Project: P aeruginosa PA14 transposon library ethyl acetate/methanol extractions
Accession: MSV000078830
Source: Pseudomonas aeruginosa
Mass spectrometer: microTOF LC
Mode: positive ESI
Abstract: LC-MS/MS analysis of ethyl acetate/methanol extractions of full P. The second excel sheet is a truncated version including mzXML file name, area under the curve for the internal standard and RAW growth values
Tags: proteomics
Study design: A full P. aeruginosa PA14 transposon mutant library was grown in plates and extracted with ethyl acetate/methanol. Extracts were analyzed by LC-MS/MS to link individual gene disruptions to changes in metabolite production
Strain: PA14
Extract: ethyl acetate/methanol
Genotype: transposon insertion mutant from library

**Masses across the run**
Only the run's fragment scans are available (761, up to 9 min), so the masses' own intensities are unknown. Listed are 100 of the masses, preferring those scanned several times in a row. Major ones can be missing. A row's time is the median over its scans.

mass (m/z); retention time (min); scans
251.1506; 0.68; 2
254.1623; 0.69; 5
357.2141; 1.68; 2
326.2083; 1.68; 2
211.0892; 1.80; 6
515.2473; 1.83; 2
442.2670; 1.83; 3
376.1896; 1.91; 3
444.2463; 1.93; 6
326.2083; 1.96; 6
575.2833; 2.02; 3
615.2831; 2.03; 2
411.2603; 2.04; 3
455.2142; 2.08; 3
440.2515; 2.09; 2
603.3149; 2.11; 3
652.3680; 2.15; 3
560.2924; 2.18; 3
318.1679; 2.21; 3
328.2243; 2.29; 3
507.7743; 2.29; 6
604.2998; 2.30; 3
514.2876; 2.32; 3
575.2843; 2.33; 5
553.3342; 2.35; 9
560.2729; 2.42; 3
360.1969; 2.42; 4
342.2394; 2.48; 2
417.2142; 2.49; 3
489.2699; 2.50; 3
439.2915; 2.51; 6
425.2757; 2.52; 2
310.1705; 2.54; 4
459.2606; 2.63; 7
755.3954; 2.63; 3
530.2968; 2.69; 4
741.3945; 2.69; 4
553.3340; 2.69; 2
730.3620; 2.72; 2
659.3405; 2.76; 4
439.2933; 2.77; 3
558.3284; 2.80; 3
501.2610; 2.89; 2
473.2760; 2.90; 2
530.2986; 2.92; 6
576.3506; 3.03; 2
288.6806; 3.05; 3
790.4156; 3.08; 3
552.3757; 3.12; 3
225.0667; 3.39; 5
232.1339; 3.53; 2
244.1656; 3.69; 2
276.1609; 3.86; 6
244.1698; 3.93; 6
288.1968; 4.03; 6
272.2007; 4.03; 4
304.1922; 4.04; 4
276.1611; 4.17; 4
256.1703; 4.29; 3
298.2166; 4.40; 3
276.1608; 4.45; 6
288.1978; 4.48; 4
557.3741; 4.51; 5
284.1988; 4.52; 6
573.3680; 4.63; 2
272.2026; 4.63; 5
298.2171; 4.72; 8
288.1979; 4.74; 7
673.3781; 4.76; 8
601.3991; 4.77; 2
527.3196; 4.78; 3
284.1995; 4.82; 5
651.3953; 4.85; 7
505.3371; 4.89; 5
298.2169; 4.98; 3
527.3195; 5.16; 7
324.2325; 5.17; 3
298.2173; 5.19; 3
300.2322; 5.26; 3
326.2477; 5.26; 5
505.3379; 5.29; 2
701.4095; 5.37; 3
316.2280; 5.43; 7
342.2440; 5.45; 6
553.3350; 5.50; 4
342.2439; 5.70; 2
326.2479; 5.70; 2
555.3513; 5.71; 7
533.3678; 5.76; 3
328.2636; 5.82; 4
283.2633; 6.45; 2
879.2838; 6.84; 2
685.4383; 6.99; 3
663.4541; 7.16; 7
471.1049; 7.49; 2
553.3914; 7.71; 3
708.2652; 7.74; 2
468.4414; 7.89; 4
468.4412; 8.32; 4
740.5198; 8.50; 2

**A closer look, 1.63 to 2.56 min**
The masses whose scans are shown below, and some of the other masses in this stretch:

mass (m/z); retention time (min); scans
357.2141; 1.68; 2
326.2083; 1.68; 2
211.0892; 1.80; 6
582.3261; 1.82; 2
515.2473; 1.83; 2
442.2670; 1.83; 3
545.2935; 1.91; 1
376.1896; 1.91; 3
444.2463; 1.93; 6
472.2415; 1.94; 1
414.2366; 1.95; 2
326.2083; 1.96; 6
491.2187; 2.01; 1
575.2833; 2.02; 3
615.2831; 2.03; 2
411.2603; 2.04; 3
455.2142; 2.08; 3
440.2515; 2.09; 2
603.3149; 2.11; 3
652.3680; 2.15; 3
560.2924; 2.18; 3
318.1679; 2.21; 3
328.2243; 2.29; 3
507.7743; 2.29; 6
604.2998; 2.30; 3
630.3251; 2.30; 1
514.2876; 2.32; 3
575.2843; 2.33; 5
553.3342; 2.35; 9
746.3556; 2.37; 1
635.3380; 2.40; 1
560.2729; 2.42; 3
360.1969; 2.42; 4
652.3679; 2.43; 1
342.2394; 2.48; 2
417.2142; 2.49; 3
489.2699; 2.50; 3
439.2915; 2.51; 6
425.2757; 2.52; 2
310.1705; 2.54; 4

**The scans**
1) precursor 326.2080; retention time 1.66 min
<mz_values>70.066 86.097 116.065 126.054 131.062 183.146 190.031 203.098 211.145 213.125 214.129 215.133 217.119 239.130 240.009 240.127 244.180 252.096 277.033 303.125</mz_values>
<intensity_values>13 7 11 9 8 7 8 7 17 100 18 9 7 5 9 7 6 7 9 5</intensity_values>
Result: C16H28N3O4+; most likely C16H27N3O4 as [M+H]+. No structure assigned. (p = 0.91).
Ranked candidates for C16H27N3O4 [M+H]+: Ile-Pro-Pro, CCC(C)C(N)C(=O)N1CCCC1C(=O)N1CCCC1C(=O)O: 34%; Leu-Pro-Pro, CC(C)CC(N)C(=O)N1CCCC1C(=O)N1CCCC1C(=O)O: 29%; something else: 37%
Annotated peaks: 244.180 = C15H22N3+; 217.119 = C9H17N2O4+ (C7H11N lost); 211.145 = C11H19N2O2+ (C5H9NO2 lost); 131.062 = C8H7N2+; 126.054 = C6H8NO2+; 86.097 = C5H12N+; 70.066 = C4H8N+

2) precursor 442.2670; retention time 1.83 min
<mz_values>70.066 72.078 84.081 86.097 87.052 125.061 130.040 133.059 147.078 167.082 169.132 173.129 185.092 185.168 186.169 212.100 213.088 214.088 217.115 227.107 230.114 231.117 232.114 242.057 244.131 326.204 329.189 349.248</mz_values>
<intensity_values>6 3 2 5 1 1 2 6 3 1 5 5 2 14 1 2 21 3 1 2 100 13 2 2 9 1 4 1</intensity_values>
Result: C20H36N5O6+; most likely C20H35N5O6 as [M+H]+. No structure assigned. (p = 0.95).
Ranked candidates for C20H35N5O6 [M+H]+: CCC(C)C(N)C(=O)NC(C(=O)N1CCCC1C(=O)NC(CC(N)=O)C(=O)O)C(C)C (in silico): 8%; CC(C)CC(N)C(=O)NC(C(=O)N1CCCC1C(=O)NC(CC(N)=O)C(=O)O)C(C)C (in silico): 4%; something else: 88%
Annotated peaks: 329.189 = C19H25N2O3+; 244.131 = C10H18N3O4+ (C10H18N2O2 lost); 230.114 = C9H16N3O4+; 213.088 = C9H13N2O4+; 173.129 = C8H17N2O2+; 86.097 = C5H12N+; 70.066 = C4H8N+

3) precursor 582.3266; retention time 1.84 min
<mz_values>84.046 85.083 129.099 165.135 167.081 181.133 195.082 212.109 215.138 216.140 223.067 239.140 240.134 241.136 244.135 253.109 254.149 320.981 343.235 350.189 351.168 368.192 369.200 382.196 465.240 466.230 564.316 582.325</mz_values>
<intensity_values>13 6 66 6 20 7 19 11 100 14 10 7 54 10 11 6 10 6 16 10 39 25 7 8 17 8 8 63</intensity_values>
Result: C26H44N7O8+; most likely C26H43N7O8 as [M+H]+. No structure assigned. (p = 0.92). Likely class: Polypeptides.
Ranked candidates for C26H43N7O8 [M+H]+: CC(C)C(NC(=O)C1CCCN1C(=O)C(CCCCN)NC(=O)C(CCC(N)=O)NC(=O)C1CCC(=O)N1)C(=O)O (in silico): 17%; something else: 83%
Annotated peaks: 582.325 = C26H44N7O8+ (precursor); 564.316 = C26H42N7O7+ (H2O lost); 466.230 = C21H32N5O7+ (C5H12N2O lost); 465.240 = C21H33N6O6+ (C5H11NO2 lost); 351.168 = C16H23N4O5+; 350.189 = C14H28N3O7+; 240.134 = C11H18N3O3+; 223.067 = C5H11N4O6+; 215.138 = C10H19N2O3+; 181.133 = C10H17N2O+; 167.081 = C8H11N2O2+; 165.135 = C5H17N4O2+; 84.046 = C4H6NO+

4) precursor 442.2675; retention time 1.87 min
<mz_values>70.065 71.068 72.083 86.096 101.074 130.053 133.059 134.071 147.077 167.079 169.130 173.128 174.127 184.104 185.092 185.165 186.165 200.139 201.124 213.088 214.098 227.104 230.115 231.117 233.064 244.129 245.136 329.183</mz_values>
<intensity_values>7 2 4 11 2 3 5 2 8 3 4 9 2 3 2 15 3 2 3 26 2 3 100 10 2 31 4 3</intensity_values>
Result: C20H36N5O6+; most likely C20H35N5O6 as [M+H]+. No structure assigned. (p = 0.98).
Ranked candidates for C20H35N5O6 [M+H]+: CCC(C)C(N)C(=O)NC(C(=O)N1CCCC1C(=O)NC(CC(N)=O)C(=O)O)C(C)C (in silico): 9%; CC(C)CC(N)C(=O)NC(C(=O)N1CCCC1C(=O)NC(CC(N)=O)C(=O)O)C(C)C (in silico): 6%; something else: 85%
Annotated peaks: 245.136 = C12H21O5+ (C8H15N5O lost); 244.129 = C10H18N3O4+ (C10H18N2O2 lost); 213.088 = C9H13N2O4+; 185.165 = C10H21N2O+; 173.128 = C8H17N2O2+; 147.077 = C5H11N2O3+; 86.096 = C5H12N+; 72.083 = C4H10N+; 70.065 = C4H8N+

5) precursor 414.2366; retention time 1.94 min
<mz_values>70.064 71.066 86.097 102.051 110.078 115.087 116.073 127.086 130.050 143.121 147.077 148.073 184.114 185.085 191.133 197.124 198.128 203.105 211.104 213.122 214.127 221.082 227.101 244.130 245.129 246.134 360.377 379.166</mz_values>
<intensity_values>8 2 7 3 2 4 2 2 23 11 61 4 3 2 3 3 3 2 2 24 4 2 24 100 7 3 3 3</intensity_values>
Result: C18H32N5O6+; most likely C18H31N5O6 as [M+H]+. No structure assigned. (p = 0.96). Likely class: Polypeptides.
Ranked candidates for C18H31N5O6 [M+H]+: CCC(C)C(NC(=O)CN)C(=O)N1CCCC1C(=O)NC(CCC(N)=O)C(=O)O (in silico): 11%; CC(C)CC(NC(=O)CN)C(=O)N1CCCC1C(=O)NC(CCC(N)=O)C(=O)O (in silico): 5%; something else: 84%
Annotated peaks: 227.101 = C10H15N2O4+ (C8H17N3O2 lost); 213.122 = C10H17N2O3+; 147.077 = C5H11N2O3+; 130.050 = C5H8NO3+; 115.087 = C5H11N2O+; 86.097 = C5H12N+; 70.064 = C4H8N+

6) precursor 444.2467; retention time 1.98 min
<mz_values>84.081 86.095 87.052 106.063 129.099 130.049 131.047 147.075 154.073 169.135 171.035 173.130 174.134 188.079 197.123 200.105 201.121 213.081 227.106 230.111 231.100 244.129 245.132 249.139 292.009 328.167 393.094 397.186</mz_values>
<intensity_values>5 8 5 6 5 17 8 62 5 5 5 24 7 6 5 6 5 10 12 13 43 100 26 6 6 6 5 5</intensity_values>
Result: C19H34N5O7+; most likely C19H33N5O7 as [M+H]+. No structure assigned. (p = 0.93).
Ranked candidates for C19H33N5O7 [M+H]+: CCC(C)C(NC(=O)C(N)CO)C(=O)N1CCCC1C(=O)NC(CCC(N)=O)C(=O)O (in silico): 7%; CC(C)CC(NC(=O)C(N)CO)C(=O)N1CCCC1C(=O)NC(CCC(N)=O)C(=O)O (in silico): 4%; something else: 89%
Annotated peaks: 328.167 = C18H22N3O3+; 249.139 = C17H17N2+; 244.129 = C10H18N3O4+; 227.106 = C15H15O2+; 213.081 = C4H13N4O6+; 197.123 = C5H17N4O4+; 188.079 = C5H10N5O3+; 173.130 = C8H17N2O2+; 169.135 = C9H17N2O+; 130.049 = C5H8NO3+; 86.095 = C5H12N+; 84.081 = C5H10N+

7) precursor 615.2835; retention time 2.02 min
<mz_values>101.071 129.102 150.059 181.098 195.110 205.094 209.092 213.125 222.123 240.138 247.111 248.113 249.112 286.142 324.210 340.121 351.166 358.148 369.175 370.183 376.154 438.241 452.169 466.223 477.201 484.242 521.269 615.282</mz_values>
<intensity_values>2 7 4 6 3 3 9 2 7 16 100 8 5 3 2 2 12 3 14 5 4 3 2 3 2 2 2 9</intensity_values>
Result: C26H43N6O9S+; most likely C26H42N6O9S as [M+H]+. No structure assigned. (p = 0.96). Likely class: Polypeptides.
Ranked candidates for C26H42N6O9S [M+H]+: CSCCC(NC(=O)C1CCCN1C(=O)C(CCC(=O)O)NC(=O)C(CCCCN)NC(=O)C1CCC(=O)N1)C(=O)O (in silico): 23%; something else: 77%
Annotated peaks: 615.282 = C26H43N6O9S+ (precursor); 222.123 = C11H16N3O2+; 209.092 = C10H13N2O3+; 181.098 = C9H13N2O2+; 150.059 = C5H12NO2S+; 129.102 = C6H13N2O+

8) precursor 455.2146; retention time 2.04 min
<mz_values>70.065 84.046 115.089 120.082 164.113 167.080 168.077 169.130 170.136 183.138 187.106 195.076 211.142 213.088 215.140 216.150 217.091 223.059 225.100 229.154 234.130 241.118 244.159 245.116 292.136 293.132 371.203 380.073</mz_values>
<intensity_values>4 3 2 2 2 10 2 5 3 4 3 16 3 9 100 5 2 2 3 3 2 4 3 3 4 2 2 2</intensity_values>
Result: C20H31N4O8+; most likely C20H30N4O8 as [M+H]+. No structure assigned. (p = 0.90). Likely class: Polypeptides.
Ranked candidates for C20H30N4O8 [M+H]+: CC(C)C(NC(=O)C1CCCN1C(=O)C(CCC(=O)O)NC(=O)C1CCC(=O)N1)C(=O)O (in silico): 22%; something else: 78%
Annotated peaks: 241.118 = C11H17N2O4+; 216.150 = C13H18N3+; 215.140 = C10H19N2O3+; 213.088 = C9H13N2O4+; 195.076 = C9H11N2O3+; 167.080 = C8H11N2O2+; 70.065 = C4H8N+

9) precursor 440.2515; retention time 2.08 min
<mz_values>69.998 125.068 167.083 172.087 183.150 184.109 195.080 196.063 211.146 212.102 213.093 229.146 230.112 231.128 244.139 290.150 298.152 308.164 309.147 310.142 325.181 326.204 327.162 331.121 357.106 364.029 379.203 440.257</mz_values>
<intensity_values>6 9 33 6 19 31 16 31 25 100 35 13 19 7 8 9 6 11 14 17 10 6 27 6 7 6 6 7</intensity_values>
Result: C20H34N5O6+; most likely C20H33N5O6 as [M+H]+. No structure assigned. (p = 0.93).
Ranked candidates for C20H33N5O6 [M+H]+: CCC(C)C(N)C(=O)N1CCCC1C(=O)NC(CC(N)=O)C(=O)N1CCCC1C(=O)O (in silico): 8%; CC(C)CC(N)C(=O)N1CCCC1C(=O)NC(CC(N)=O)C(=O)N1CCCC1C(=O)O (in silico): 5%; something else: 87%
Annotated peaks: 290.150 = C15H20N3O3+ (C5H14N2O3 lost); 244.139 = C9H18N5O3+ (C11H16O3 lost); 213.093 = C14H13O2+; 212.102 = C9H14N3O3+; 195.080 = C14H11O+; 184.109 = C8H14N3O2+; 183.150 = C10H19N2O+; 172.087 = C10H10N3+; 167.083 = C8H11N2O2+

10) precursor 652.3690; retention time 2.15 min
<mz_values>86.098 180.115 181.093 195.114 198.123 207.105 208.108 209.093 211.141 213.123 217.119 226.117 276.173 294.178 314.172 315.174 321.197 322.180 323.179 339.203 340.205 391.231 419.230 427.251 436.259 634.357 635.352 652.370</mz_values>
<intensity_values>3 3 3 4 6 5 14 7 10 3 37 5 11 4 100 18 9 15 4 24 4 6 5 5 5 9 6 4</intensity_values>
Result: C30H50N7O9+; most likely C30H49N7O9 as [M+H]+. No structure assigned. (p = 0.90).
Ranked candidates for C30H49N7O9 [M+H]+: CC(C)CC(NC(=O)C1CCCN1C(=O)C(N)CCC(N)=O)C(=O)N1CCCC1C(=O)N1CCCC1C(=O)NC(C(=O)O)C(C)O (in silico): 13%; something else: 87%
Annotated peaks: 652.370 = C30H50N7O9+ (precursor); 634.357 = C30H48N7O8+ (H2O lost); 321.197 = C21H25N2O+; 211.141 = C6H19N4O4+; 209.093 = C10H13N2O3+; 208.108 = C10H14N3O2+; 198.123 = C9H16N3O2+

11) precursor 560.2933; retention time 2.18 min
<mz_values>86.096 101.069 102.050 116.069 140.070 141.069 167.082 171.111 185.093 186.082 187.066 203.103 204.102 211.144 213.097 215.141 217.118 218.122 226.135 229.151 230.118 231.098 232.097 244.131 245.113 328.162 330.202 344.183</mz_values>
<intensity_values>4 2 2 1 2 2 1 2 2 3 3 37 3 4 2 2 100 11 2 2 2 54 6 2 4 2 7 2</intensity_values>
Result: C24H42N5O10+; most likely C24H41N5O10 as [M+H]+. No structure assigned. (p = 0.98).
Ranked candidates for C24H41N5O10 [M+H]+: CCC(C)C(NC(=O)C(CCC(=O)O)NC(=O)C(N)C(C)O)C(=O)N1CCCC1C(=O)NC(C(=O)O)C(C)O (in silico): 12%; CC(C)CC(NC(=O)C(CCC(=O)O)NC(=O)C(N)C(C)O)C(=O)N1CCCC1C(=O)NC(C(=O)O)C(C)O (in silico): 7%; something else: 81%
Annotated peaks: 232.097 = C13H14NO3+; 231.098 = C9H15N2O5+; 217.118 = C9H17N2O4+; 203.103 = C8H15N2O4+

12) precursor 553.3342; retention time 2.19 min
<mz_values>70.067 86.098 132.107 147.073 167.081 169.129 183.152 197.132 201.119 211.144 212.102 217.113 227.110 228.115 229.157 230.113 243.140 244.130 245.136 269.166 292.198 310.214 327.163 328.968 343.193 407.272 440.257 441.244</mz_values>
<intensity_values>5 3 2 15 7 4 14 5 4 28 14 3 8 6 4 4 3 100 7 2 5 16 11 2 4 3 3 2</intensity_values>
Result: C26H45N6O7+; most likely C26H44N6O7 as [M+H]+. No structure assigned. (p = 0.97).
Annotated peaks: 292.198 = C11H26N5O4+; 228.115 = C13H14N3O+; 212.102 = C9H14N3O3+; 211.144 = C11H19N2O2+; 197.132 = C15H17+; 167.081 = C8H11N2O2+; 70.067 = C4H8N+

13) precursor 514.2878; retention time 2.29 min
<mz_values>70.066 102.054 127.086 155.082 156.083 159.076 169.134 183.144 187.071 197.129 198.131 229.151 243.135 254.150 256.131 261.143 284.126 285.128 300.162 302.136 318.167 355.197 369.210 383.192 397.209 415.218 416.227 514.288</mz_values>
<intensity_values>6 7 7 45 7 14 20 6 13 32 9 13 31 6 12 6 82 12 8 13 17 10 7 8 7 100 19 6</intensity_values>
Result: C23H40N5O8+; most likely C23H39N5O8 as [M+H]+. No structure assigned. (p = 0.96).
Annotated peaks: 514.288 = C23H40N5O8+ (precursor); 415.218 = C18H31N4O7+ (C5H9NO lost); 397.209 = C18H29N4O6+ (C5H11NO2 lost); 355.197 = C16H27N4O5+ (C7H13NO3 lost); 302.136 = C12H20N3O6+; 284.126 = C12H18N3O5+; 261.143 = C11H21N2O5+; 254.150 = C12H20N3O3+; 243.135 = C11H19N2O4+; 197.129 = C10H17N2O2+; 187.071 = C7H11N2O4+; 169.134 = C9H17N2O+; 159.076 = C6H11N2O3+; 155.082 = C7H11N2O2+; 127.086 = C6H11N2O+; 102.054 = C4H8NO2+; 70.066 = C4H8N+

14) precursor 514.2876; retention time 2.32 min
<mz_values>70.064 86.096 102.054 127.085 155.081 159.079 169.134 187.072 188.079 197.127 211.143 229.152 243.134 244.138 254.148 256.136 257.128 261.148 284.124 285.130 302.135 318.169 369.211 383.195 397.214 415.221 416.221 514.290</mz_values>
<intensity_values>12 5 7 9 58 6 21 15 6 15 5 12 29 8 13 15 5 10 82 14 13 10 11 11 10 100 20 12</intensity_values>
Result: C23H40N5O8+; most likely C23H39N5O8 as [M+H]+. No structure assigned. (p = 0.95).
Annotated peaks: 514.290 = C23H40N5O8+ (precursor); 415.221 = C18H31N4O7+ (C5H9NO lost); 369.211 = C17H29N4O5+ (C6H11NO3 lost); 302.135 = C12H20N3O6+; 284.124 = C12H18N3O5+; 261.148 = C16H21O3+; 257.128 = C15H17N2O2+; 256.136 = C16H18NO2+; 243.134 = C11H19N2O4+; 211.143 = C11H19N2O2+; 188.079 = C5H10N5O3+; 187.072 = C7H11N2O4+; 169.134 = C9H17N2O+; 155.081 = C7H11N2O2+; 86.096 = C5H12N+; 70.064 = C4H8N+

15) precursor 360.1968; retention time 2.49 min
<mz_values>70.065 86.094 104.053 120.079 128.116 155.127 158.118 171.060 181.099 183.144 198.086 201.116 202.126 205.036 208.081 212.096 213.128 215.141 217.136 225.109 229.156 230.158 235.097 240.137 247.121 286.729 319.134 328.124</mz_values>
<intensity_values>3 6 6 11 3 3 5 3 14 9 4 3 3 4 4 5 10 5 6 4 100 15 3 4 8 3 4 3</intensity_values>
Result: Composition C19H26N3O4+; not identified further. Possibly formed in the source. (p = 0.93).
Annotated peaks: 247.121 = C17H15N2+; 229.156 = C11H21N2O3+ (C8H5NO lost); 217.136 = C13H17N2O+ (C6H9NO3 lost); 213.128 = C15H17O+ (C4H9N3O3 lost); 181.099 = C9H13N2O2+ (C10H13NO2 lost); 158.118 = C8H16NO2+; 120.079 = C8H10N+

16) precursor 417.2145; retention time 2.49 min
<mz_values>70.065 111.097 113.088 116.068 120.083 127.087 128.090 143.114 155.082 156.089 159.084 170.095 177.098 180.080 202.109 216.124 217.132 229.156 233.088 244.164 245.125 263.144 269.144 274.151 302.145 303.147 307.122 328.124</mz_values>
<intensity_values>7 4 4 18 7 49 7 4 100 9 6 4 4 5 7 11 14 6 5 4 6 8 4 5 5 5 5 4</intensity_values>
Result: C21H29N4O5+; most likely C21H28N4O5 as [M+H]+. No structure assigned. (p = 0.92). Likely class: Polypeptides.
Ranked candidates for C21H28N4O5 [M+H]+: NC(Cc1ccccc1)C(=O)N1CCCC1C(=O)NCC(=O)N1CCCC1C(=O)O: 34%; NCC(=O)N1CCCC1C(=O)NC(Cc1ccccc1)C(=O)N1CCCC1C(=O)O (in silico): 12%; something else: 54%
Annotated peaks: 263.144 = C19H19O+ (C2H10N4O4 lost); 245.125 = C9H17N4O4+ (C12H12O lost); 233.088 = C7H13N4O5+ (C14H16 lost); 216.124 = C10H18NO4+; 202.109 = C9H16NO4+; 180.080 = C13H10N+; 155.082 = C7H11N2O2+; 127.087 = C6H11N2O+; 70.065 = C4H8N+

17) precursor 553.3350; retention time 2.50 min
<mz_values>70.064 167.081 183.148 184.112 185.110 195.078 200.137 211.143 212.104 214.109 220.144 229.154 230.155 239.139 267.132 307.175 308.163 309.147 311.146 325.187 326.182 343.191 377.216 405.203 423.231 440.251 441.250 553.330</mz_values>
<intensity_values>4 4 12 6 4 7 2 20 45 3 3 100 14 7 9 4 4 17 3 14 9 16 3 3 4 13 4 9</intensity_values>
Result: C26H45N6O7+; most likely C26H44N6O7 as [M+H]+. No structure assigned. (p = 0.97).
Annotated peaks: 553.330 = C26H45N6O7+ (precursor); 326.182 = C14H24N5O4+; 325.187 = C15H25N4O4+; 309.147 = C15H21N2O5+; 308.163 = C15H22N3O4+; 239.139 = C12H19N2O3+; 229.154 = C11H21N2O3+; 212.104 = C9H14N3O3+; 195.078 = C9H11N2O3+; 184.112 = C13H14N+; 183.148 = C10H19N2O+

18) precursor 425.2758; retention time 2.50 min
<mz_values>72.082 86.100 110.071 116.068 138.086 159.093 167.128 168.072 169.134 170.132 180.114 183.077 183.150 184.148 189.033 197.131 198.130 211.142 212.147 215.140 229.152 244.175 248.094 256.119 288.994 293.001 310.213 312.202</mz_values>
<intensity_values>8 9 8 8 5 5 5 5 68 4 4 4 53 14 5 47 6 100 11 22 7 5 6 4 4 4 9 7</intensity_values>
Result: C21H37N4O5+; most likely C21H36N4O5 as [M+H]+. No structure assigned. (p = 0.95).
Ranked candidates for C21H36N4O5 [M+H]+: CC(C)CC(N)C(=O)N1CCCC1C(=O)NC(C(=O)N1CCCC1C(=O)O)C(C)C (in silico): 14%; CCC(C)C(N)C(=O)N1CCCC1C(=O)NC(C(=O)N1CCCC1C(=O)O)C(C)C (in silico): 4%; something else: 82%
Annotated peaks: 310.213 = C16H28N3O3+ (C5H9NO2 lost); 256.119 = C12H18NO5+ (C9H19N3 lost); 229.152 = C11H21N2O3+ (C10H16N2O2 lost); 215.140 = C10H19N2O3+; 183.150 = C10H19N2O+; 183.077 = C8H11N2O3+; 180.114 = C9H14N3O+; 169.134 = C9H17N2O+; 167.128 = C8H15N4+; 159.093 = C10H11N2+; 138.086 = C3H12N3O3+; 110.071 = C5H8N3+; 72.082 = C4H10N+

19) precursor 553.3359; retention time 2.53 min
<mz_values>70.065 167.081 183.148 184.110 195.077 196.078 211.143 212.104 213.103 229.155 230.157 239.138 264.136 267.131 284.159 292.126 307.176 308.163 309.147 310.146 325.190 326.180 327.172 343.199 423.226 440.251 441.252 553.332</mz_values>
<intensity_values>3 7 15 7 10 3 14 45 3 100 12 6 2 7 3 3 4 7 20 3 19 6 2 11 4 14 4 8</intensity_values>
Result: C26H45N6O7+; most likely C26H44N6O7 as [M+H]+. No structure assigned. (p = 1.00).
Annotated peaks: 553.332 = C26H45N6O7+ (precursor); 326.180 = C14H24N5O4+; 325.190 = C15H25N4O4+; 309.147 = C15H21N2O5+; 308.163 = C15H22N3O4+; 229.155 = C11H21N2O3+; 211.143 = C11H19N2O2+; 195.077 = C9H11N2O3+; 183.148 = C10H19N2O+; 167.081 = C8H11N2O2+

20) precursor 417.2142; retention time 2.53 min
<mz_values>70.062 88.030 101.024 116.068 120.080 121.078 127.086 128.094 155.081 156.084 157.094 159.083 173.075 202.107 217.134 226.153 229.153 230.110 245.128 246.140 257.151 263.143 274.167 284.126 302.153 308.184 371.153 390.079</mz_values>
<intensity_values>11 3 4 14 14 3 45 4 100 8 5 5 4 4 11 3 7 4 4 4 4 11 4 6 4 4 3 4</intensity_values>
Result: C21H29N4O5+; most likely C21H28N4O5 as [M+H]+. No structure assigned. (p = 0.93). Likely class: Polypeptides.
Ranked candidates for C21H28N4O5 [M+H]+: NC(Cc1ccccc1)C(=O)N1CCCC1C(=O)NCC(=O)N1CCCC1C(=O)O: 34%; NCC(=O)N1CCCC1C(=O)NC(Cc1ccccc1)C(=O)N1CCCC1C(=O)O (in silico): 12%; something else: 54%
Annotated peaks: 263.143 = C19H19O+ (C2H10N4O4 lost); 245.128 = C14H17N2O2+ (C7H12N2O3 lost); 229.153 = C11H21N2O3+ (C10H8N2O2 lost); 217.134 = C13H17N2O+; 155.081 = C7H11N2O2+; 127.086 = C6H11N2O+; 120.080 = C8H10N+

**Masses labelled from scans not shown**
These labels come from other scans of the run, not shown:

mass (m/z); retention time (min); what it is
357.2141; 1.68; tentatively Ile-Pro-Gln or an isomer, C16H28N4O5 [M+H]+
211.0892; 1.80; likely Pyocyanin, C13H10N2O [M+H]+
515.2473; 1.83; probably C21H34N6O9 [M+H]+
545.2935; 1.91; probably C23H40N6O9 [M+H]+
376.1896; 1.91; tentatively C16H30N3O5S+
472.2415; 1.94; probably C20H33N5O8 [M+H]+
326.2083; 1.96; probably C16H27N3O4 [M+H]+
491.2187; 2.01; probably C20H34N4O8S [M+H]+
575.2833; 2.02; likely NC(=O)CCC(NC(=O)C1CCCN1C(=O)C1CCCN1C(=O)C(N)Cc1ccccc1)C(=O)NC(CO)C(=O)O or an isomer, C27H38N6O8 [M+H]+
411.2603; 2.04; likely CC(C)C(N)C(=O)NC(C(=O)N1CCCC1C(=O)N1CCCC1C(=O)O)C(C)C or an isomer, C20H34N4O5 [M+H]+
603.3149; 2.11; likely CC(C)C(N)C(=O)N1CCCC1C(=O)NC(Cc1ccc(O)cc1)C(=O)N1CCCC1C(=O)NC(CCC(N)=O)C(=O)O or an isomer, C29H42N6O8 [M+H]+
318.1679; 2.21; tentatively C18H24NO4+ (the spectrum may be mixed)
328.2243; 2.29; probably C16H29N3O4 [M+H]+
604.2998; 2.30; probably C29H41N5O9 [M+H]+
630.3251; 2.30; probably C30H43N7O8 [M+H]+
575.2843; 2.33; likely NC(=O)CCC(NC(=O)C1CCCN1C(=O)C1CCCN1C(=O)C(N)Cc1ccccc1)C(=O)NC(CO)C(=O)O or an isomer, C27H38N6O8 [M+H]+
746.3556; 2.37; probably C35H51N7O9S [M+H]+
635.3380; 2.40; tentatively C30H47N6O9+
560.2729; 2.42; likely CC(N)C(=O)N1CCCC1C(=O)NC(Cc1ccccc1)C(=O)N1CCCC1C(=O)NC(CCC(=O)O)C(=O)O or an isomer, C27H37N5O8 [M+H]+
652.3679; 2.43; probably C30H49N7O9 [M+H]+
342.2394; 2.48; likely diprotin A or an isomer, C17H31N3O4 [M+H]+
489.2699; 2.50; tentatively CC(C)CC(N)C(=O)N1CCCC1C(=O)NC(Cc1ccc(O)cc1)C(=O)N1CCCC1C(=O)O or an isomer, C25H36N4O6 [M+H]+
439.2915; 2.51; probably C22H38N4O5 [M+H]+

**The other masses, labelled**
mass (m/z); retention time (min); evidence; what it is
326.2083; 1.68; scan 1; probably C16H27N3O4 [M+H]+
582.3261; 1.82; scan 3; probably C26H43N7O8 [M+H]+
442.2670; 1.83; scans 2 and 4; probably C20H35N5O6 [M+H]+
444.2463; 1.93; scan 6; probably C19H33N5O7 [M+H]+
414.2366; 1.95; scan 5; probably C18H31N5O6 [M+H]+
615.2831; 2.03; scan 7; probably C26H42N6O9S [M+H]+
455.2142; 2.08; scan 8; probably C20H30N4O8 [M+H]+
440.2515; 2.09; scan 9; probably C20H33N5O6 [M+H]+
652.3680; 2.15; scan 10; probably C30H49N7O9 [M+H]+
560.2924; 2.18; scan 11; probably C24H41N5O10 [M+H]+
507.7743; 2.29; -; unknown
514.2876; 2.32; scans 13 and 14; probably C23H39N5O8 [M+H]+
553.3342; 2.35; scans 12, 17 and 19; probably C26H44N6O7 [M+H]+
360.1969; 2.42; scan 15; probably C19H26N3O4+
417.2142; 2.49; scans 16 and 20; probably C21H28N4O5 [M+H]+
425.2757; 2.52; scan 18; probably C21H36N4O5 [M+H]+
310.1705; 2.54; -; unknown